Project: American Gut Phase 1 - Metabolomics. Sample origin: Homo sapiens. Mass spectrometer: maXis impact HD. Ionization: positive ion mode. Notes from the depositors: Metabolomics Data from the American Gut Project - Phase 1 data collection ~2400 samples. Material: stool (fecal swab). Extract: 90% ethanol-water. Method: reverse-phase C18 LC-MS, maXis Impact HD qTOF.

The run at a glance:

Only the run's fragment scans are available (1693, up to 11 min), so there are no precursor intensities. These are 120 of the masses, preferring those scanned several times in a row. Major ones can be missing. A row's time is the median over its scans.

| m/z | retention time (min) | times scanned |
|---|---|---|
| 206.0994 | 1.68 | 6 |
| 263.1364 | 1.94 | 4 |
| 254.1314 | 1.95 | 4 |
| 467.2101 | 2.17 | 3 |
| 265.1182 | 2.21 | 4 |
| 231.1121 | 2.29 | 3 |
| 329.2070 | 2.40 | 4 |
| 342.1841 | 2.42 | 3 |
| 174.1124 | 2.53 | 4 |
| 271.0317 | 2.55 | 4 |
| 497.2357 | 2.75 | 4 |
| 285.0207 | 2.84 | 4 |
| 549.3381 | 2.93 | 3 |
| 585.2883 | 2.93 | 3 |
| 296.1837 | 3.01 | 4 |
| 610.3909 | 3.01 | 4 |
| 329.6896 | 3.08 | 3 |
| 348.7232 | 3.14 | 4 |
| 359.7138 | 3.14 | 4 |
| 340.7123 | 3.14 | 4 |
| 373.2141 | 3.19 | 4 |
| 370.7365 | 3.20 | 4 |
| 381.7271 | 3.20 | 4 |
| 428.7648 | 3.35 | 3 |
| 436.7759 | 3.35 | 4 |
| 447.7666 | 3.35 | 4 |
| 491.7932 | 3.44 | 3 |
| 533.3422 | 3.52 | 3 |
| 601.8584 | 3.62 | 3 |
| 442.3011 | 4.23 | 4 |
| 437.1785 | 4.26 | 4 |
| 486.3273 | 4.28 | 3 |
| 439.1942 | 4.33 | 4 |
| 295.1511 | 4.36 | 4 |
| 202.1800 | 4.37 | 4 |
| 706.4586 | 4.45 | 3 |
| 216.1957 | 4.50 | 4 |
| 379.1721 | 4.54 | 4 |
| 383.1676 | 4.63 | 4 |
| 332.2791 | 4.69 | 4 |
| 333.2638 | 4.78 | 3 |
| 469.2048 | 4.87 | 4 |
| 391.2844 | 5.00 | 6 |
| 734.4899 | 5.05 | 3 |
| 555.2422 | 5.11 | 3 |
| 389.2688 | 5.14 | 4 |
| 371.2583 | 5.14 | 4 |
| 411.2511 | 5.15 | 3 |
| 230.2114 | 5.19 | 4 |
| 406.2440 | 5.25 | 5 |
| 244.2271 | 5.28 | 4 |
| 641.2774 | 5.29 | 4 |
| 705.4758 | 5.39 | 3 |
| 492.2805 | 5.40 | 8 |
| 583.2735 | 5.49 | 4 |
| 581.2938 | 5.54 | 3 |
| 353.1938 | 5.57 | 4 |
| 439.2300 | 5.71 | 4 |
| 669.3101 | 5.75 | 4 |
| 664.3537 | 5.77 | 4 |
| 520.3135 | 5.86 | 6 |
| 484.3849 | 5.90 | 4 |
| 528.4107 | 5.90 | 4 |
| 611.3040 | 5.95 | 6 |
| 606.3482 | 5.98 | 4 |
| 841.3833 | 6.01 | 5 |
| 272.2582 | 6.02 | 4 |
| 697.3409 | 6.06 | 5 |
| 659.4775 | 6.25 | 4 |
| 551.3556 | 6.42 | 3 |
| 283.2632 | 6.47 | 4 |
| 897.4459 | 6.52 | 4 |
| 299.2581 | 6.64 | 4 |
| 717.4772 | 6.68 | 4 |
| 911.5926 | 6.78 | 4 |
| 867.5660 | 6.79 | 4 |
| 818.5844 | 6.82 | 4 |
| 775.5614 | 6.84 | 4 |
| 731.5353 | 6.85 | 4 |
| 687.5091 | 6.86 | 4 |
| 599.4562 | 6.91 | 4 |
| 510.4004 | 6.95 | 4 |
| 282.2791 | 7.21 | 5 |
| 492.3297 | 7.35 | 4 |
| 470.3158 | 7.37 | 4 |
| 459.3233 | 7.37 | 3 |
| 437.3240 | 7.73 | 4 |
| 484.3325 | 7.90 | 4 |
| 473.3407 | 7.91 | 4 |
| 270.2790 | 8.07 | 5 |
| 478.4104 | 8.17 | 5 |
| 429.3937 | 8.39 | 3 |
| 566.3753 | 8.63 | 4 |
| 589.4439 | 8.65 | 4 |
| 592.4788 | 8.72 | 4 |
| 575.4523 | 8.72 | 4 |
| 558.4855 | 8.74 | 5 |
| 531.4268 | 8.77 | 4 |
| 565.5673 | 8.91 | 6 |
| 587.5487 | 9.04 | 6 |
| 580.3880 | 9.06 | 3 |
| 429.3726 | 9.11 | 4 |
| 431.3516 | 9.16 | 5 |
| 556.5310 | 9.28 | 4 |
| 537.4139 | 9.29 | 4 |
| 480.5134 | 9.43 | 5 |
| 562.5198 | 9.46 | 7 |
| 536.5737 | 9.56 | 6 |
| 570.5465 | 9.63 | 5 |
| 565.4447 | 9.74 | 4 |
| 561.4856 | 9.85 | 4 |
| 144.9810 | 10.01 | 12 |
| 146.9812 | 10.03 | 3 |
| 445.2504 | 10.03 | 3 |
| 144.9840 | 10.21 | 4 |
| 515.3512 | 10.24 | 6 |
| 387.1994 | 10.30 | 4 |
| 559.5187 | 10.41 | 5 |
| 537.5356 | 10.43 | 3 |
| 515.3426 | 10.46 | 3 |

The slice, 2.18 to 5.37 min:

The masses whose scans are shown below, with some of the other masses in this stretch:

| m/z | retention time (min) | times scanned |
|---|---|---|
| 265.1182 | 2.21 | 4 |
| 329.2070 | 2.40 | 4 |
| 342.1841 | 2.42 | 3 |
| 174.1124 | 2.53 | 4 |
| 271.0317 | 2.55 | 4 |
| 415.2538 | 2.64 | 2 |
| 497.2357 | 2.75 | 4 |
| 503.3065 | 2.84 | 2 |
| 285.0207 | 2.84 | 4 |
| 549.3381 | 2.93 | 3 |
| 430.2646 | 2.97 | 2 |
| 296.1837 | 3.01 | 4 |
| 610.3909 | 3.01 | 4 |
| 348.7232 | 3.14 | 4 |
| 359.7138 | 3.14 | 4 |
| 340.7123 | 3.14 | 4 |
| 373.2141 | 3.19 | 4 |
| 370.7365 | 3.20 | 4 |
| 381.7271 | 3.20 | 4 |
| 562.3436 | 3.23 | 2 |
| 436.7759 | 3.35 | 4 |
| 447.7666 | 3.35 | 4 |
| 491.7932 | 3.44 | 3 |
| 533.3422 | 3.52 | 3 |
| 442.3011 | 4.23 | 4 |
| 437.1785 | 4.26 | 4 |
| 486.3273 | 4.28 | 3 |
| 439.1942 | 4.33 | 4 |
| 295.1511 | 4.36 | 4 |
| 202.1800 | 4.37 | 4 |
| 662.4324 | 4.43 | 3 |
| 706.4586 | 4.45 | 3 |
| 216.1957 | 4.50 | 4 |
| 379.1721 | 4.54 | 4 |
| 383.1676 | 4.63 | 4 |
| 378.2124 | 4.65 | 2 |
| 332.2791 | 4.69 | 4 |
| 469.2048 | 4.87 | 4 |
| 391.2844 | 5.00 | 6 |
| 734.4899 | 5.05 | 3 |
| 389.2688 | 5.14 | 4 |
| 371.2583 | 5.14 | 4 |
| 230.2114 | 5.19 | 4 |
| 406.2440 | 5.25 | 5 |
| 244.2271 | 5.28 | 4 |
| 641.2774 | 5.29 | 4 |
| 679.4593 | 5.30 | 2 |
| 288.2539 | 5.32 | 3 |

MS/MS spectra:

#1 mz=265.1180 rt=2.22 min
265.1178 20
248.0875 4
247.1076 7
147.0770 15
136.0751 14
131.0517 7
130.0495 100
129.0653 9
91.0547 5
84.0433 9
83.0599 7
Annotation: Assigned ions: 147.0770 C5H11N2O3+, 130.0495 C5H8NO3+. C13H16N2O4, seen as [M+H]+. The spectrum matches Phenylacetylglutamine, NC(=O)CCC(NC(=O)Cc1ccccc1)C(=O)O (MSI level 2).

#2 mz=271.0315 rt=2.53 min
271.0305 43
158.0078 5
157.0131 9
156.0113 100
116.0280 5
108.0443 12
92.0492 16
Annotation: Putatively sulfamethizole (C9H10N4O2S2, [M+H]+): Cc1nnc(NS(=O)(=O)c2ccc(N)cc2)s1. (Benzenoids / Benzene and substituted derivatives)

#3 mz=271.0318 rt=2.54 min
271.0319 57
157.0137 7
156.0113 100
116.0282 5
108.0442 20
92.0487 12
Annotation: Fragment formulas: 156.0113 C6H6NO2S+, 116.0282 C3H6N3S+, 108.0442 C6H6NO+, 92.0487 C6H6N+. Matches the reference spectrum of sulfamethizole. Formula C9H10N4O2S2, ion [M+H]+, structure Cc1nnc(NS(=O)(=O)c2ccc(N)cc2)s1.

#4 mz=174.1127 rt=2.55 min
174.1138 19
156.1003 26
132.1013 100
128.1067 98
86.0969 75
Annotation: Peaks explained: 132.1013 C6H14NO2+, 128.1067 C7H14NO+, 86.0969 C5H12N+. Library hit: N-acetyl-l-leucine; C8H15NO3; [M+H]+; CC(=O)NC(CC(C)C)C(=O)O. Isomers are not excluded. (Organic acids and derivatives > Carboxylic acids and derivatives)

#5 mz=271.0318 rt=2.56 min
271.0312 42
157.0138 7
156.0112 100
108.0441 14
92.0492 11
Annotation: Level 2: sulfamethizole | C9H10N4O2S2 | [M+H]+ | Cc1nnc(NS(=O)(=O)c2ccc(N)cc2)s1. Belongs to Benzenoids > Benzene and substituted derivatives.

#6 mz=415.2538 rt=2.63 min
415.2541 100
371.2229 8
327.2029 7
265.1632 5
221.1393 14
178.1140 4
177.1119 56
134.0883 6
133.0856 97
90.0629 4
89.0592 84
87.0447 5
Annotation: Fragment formulas: 177.1119 C8H17O4+, 89.0592 C4H9O2+. [M+H]+, C18H38O10, OCCOCCOCCOCCOCCOCCOCCOCCOCCO, Nonaethylene glycol [level 2]. (Organooxygen compounds)

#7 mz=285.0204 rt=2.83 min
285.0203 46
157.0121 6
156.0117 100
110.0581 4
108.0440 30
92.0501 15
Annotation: Assigned product ions: 156.0117 C6H6NO2S+, 108.0440 C6H6NO+, 92.0501 C6H6N+. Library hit: Sulfachloropyridazine; C10H9ClN4O2S; [M+H]+; c1cc(Cl)nnc1NS(=O)(=O)c1ccc(N)cc1. Could also be Sulfaclozine (Nc1ccc(S(=O)(=O)Nc2cncc(Cl)n2)cc1). Belongs to Benzenoids / Benzene and substituted derivatives.

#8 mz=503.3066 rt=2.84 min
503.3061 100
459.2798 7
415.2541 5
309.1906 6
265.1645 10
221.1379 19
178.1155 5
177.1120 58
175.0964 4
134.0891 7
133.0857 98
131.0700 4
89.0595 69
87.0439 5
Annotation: Assigned ions: 221.1379 C10H21O5+, 177.1120 C8H17O4+, 89.0595 C4H9O2+. Neutral formula C22H46O12 ([M+H]+); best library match undecaethylene glycol, SMILES C(COCCOCCOCCOCCOCCOCCO)OCCOCCOCCOCCO. Class: Organic oxygen compounds > Organooxygen compounds.

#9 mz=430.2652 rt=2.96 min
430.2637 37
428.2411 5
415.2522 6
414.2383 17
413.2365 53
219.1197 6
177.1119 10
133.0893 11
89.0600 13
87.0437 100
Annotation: Peaks explained: 413.2365 C18H37O10+, 89.0600 C4H9O2+, 87.0437 C4H7O2+. C18H40NO10+; most likely C18H36O10 as [M+NH4]+. No structure assigned. Confidence 0.97.
Structure candidates for C18H36O10 [M+NH4]+, most likely first:
- CC(=O)OCCOCCOCCOCCOCCOCCOCCOCCO (in silico), p=0.20
- something else, p=0.80

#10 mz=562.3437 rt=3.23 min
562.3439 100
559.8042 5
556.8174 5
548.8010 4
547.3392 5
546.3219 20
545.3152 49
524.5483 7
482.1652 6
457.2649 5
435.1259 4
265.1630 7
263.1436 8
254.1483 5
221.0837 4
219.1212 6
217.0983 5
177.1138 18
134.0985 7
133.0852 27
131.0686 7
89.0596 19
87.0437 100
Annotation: Assigned ions: 545.3152 C24H49O13+, 457.2649 C20H41O11+, 263.1436 C19H19O+, 89.0596 C4H9O2+, 87.0437 C4H7O2+. C24H52NO13+; most likely C24H48O13 as [M+NH4]+. No structure assigned. Confidence 0.95. Class: Organooxygen compounds.
Structure candidates for C24H48O13 [M+NH4]+, most likely first:
- CC(=O)OCCOCCOCCOCCOCCOCCOCCOCCOCCOCCOCCO (in silico), p=0.21
- something else, p=0.79

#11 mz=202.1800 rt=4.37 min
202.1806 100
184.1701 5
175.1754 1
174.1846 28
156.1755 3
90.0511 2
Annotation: Fragment formulas: 184.1701 C11H22NO+, 174.1846 C10H24NO+. C11H24NO2+; most likely C11H23NO2 as [M+H]+. No structure assigned. Confidence 0.95.
Structure candidates for C11H23NO2 [M+H]+, most likely first:
- CCCCCCCCN(C=O)CCO (in silico), p=0.18
- something else, p=0.82

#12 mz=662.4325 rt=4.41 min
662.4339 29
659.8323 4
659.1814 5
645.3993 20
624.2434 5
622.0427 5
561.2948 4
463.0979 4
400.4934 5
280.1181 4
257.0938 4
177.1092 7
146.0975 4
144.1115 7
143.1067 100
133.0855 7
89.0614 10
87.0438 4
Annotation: Peaks explained: 280.1181 C14H18NO5+, 143.1067 C8H15O2+, 87.0438 C4H7O2+. The ion is C30H64NO14+. Confidence 0.90.

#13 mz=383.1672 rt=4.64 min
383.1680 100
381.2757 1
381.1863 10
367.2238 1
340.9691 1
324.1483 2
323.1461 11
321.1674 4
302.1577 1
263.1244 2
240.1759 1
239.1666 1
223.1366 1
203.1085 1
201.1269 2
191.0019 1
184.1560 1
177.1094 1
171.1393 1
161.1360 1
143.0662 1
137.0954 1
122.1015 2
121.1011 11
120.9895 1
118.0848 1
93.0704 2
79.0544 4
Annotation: Fragments: 323.1461 C15H24NaO6+, 121.1011 C9H13+. C17H28NaO8+; most likely C17H28O8 as [M+Na]+. No structure assigned. Confidence 0.94. Class: Carboxylic acids and derivatives.

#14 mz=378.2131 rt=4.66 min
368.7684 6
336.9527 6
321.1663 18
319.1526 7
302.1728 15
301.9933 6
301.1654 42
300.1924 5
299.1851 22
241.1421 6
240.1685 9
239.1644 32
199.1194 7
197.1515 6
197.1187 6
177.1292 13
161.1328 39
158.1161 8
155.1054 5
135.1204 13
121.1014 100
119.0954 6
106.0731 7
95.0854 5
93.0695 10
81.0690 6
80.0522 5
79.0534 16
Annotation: Elutes with scan 13, and together they fit one molecule, C17H28O8, as [M+Na]+ there and [M+NH4]+ here. That would make the ion C17H32NO8+.
Structure candidates for C17H28O8 [M+NH4]+, most likely first:
- [5-acetyloxy-3,3-bis(2-acetyloxyethyl)pentyl] acetate, CC(=O)OCCC(CCOC(C)=O)(CCOC(C)=O)CCOC(C)=O, p=0.14
- 4,6,8-triacetyloxynonan-2-yl acetate, CC(=O)OC(C)CC(CC(CC(C)OC(C)=O)OC(C)=O)OC(C)=O, p=0.11
- [(2R,3R,4R,5S)-3,4,5-triacetyloxynonan-2-yl] acetate, CCCCC(OC(C)=O)C(OC(C)=O)C(OC(C)=O)C(C)OC(C)=O, p=0.06
- CC(=O)OCC(CCCCCC(COC(C)=O)OC(C)=O)OC(C)=O (in silico), p=0.03
- something else, p=0.66

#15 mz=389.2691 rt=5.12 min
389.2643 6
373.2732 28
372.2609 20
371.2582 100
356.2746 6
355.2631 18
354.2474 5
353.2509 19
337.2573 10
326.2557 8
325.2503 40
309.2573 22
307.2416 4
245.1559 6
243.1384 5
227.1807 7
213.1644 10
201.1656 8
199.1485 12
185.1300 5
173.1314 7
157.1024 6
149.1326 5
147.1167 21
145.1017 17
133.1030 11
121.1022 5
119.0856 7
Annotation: Assigned ions: 371.2582 C24H35O3+, 309.2573 C23H33+, 213.1644 C16H21+, 199.1485 C15H19+, 147.1167 C11H15+, 145.1017 C11H13+. The ion is C24H37O4+. Confidence 1.00. Class: Steroids and steroid derivatives.
Structure candidates for C24H36O4 [M+H]+, most likely first:
- 3,12-Diketocholanic acid, CC(CCC(=O)O)C1CCC2C3CCC4CC(=O)CCC4(C)C3CC(=O)C12C, p=0.20
- something else, p=0.80

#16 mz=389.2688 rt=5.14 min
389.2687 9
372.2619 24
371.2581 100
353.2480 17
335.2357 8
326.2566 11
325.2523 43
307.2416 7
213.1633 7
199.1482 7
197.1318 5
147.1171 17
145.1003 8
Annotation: Assigned product ions: 371.2581 C24H35O3+, 353.2480 C24H33O2+, 335.2357 C24H31O+, 325.2523 C23H33O+, 147.1171 C11H15+, 145.1003 C11H13+. The ion is C24H37O4+. Confidence 1.00. Class: Steroids and steroid derivatives.

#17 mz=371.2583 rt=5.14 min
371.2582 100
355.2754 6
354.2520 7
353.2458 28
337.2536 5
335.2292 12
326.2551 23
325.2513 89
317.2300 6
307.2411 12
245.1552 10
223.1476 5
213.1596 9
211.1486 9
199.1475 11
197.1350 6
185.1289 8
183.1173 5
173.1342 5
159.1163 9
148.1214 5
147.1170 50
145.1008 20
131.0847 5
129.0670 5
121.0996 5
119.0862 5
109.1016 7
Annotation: Assigned ions: 353.2458 C24H33O2+, 325.2513 C23H33O+, 147.1170 C11H15+, 145.1008 C11H13+. The ion is C24H35O3+. Confidence 1.00. Class: Steroids and steroid derivatives.
Structure candidates for C24H34O3 [M+H]+, most likely first:
- CC(CCC(=O)O)C1CCC2C3C=CC4C=CCCC4(C)C3CC(=O)C12C (in silico), p=0.10
- 3-Oxo-5beta-chola-8(14),11-dien-24-oic Acid, CC(CCC(=O)O)C1CCC2=C3CCC4CC(=O)CCC4(C)C3C=CC21C, p=0.04
- something else, p=0.86

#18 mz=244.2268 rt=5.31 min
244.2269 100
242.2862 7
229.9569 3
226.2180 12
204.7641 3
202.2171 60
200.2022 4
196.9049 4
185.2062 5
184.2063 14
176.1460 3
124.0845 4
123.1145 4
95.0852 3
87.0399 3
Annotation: Precursor loses C2H2O to 202.2171, C2H4O2 to 184.2063. C14H30NO2+; most likely C14H29NO2 as [M+H]+. No structure assigned. A better scan would help confirm this. Confidence 0.85.
Structure candidates for C14H29NO2 [M+H]+, most likely first:
- N-lauroylethanolamine, CCCCCCCCCCCC(=O)NCCO, p=0.23
- something else, p=0.77

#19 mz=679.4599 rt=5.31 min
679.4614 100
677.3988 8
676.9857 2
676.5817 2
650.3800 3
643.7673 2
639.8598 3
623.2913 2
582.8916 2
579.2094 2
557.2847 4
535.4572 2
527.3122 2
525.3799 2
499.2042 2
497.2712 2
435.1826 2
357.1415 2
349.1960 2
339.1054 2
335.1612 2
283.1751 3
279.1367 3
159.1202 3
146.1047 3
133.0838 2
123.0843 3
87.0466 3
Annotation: Ion formula probably C33H68NaO12+. This ion alone may not settle the call.

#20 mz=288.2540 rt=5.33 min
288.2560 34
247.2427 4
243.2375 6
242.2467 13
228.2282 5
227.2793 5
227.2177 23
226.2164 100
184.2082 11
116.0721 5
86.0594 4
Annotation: C16H34NO3+; most likely C16H33NO3 as [M+H]+. No structure assigned. A better scan would help confirm this. Confidence 0.86.

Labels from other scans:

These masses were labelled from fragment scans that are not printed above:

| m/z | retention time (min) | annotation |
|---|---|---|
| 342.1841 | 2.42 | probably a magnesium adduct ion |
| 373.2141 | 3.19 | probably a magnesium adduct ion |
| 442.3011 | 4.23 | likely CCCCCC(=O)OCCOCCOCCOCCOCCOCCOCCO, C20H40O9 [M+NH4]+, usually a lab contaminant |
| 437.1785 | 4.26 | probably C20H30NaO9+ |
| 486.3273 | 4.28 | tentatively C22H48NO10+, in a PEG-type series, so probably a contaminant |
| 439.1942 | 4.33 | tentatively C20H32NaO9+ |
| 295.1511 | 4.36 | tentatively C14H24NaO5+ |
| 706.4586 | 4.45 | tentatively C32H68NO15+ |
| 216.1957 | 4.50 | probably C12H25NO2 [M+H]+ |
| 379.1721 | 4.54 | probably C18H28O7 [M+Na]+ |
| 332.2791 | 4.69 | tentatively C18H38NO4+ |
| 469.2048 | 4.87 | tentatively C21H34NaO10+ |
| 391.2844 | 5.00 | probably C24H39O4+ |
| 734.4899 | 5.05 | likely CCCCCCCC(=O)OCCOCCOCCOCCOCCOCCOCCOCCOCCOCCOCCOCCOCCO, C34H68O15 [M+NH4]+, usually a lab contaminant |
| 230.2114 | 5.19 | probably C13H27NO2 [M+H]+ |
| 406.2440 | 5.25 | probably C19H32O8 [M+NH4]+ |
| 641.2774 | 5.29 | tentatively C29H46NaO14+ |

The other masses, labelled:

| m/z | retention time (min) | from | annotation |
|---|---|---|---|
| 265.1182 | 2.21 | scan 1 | putatively Phenylacetylglutamine, C13H16N2O4 [M+H]+ |
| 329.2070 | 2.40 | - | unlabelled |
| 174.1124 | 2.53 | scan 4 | putatively N-acetyl-l-leucine or an isomer, C8H15NO3 [M+H]+ |
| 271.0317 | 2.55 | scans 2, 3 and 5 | putatively sulfamethizole, C9H10N4O2S2 [M+H]+, often an added standard |
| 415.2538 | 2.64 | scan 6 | putatively Nonaethylene glycol, C18H38O10 [M+H]+, usually a lab contaminant |
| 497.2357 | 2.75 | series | likely an ethoxylated polymer, one of a series 44.026 Da apart in neutral mass |
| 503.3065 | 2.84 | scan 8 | putatively undecaethylene glycol, C22H46O12 [M+H]+, usually a lab contaminant |
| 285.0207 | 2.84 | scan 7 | putatively Sulfachloropyridazine or an isomer, C10H9ClN4O2S [M+H]+, often an added standard |
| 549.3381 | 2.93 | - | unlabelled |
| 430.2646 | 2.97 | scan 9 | probably C18H36O10 [M+NH4]+ |
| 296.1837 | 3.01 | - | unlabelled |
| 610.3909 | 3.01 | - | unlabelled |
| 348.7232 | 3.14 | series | likely an ethoxylated polymer, one of a series 44.026 Da apart in neutral mass |
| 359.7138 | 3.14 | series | likely an ethoxylated polymer, one of a series 44.026 Da apart in neutral mass |
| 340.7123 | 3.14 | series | likely an ethoxylated polymer, one of a series 44.026 Da apart in neutral mass |
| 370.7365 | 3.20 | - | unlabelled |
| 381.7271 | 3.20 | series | likely an ethoxylated polymer, one of a series 44.026 Da apart in neutral mass |
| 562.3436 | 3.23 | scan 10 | probably C24H48O13 [M+NH4]+ |
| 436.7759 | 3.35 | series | likely an ethoxylated polymer, one of a series 44.026 Da apart in neutral mass |
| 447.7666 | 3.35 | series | likely an ethoxylated polymer, one of a series 44.026 Da apart in neutral mass |
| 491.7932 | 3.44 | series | likely an ethoxylated polymer, one of a series 44.026 Da apart in neutral mass |
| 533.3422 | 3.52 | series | likely an ethoxylated polymer, one of a series 44.026 Da apart in neutral mass |
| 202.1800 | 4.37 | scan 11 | probably C11H23NO2 [M+H]+ |
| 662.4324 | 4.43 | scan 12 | C30H64NO14+ |
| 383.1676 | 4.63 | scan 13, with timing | probably [M+Na]+ of the molecule that gives 378.2124 (C17H28O8) |
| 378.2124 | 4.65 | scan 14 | probably C17H28O8 [M+NH4]+ |
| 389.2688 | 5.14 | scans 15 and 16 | C24H37O4+ |
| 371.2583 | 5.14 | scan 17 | C24H35O3+ |
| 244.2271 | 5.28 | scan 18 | probably C14H29NO2 [M+H]+ |
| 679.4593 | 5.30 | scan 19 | tentatively C33H68NaO12+ |
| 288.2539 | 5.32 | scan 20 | probably C16H33NO3 [M+H]+ |

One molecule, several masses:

- At 4.65 min, 2 masses probably come from one molecule, C17H28O8: 378.2124 [M+NH4]+ and 383.1676 [M+Na]+.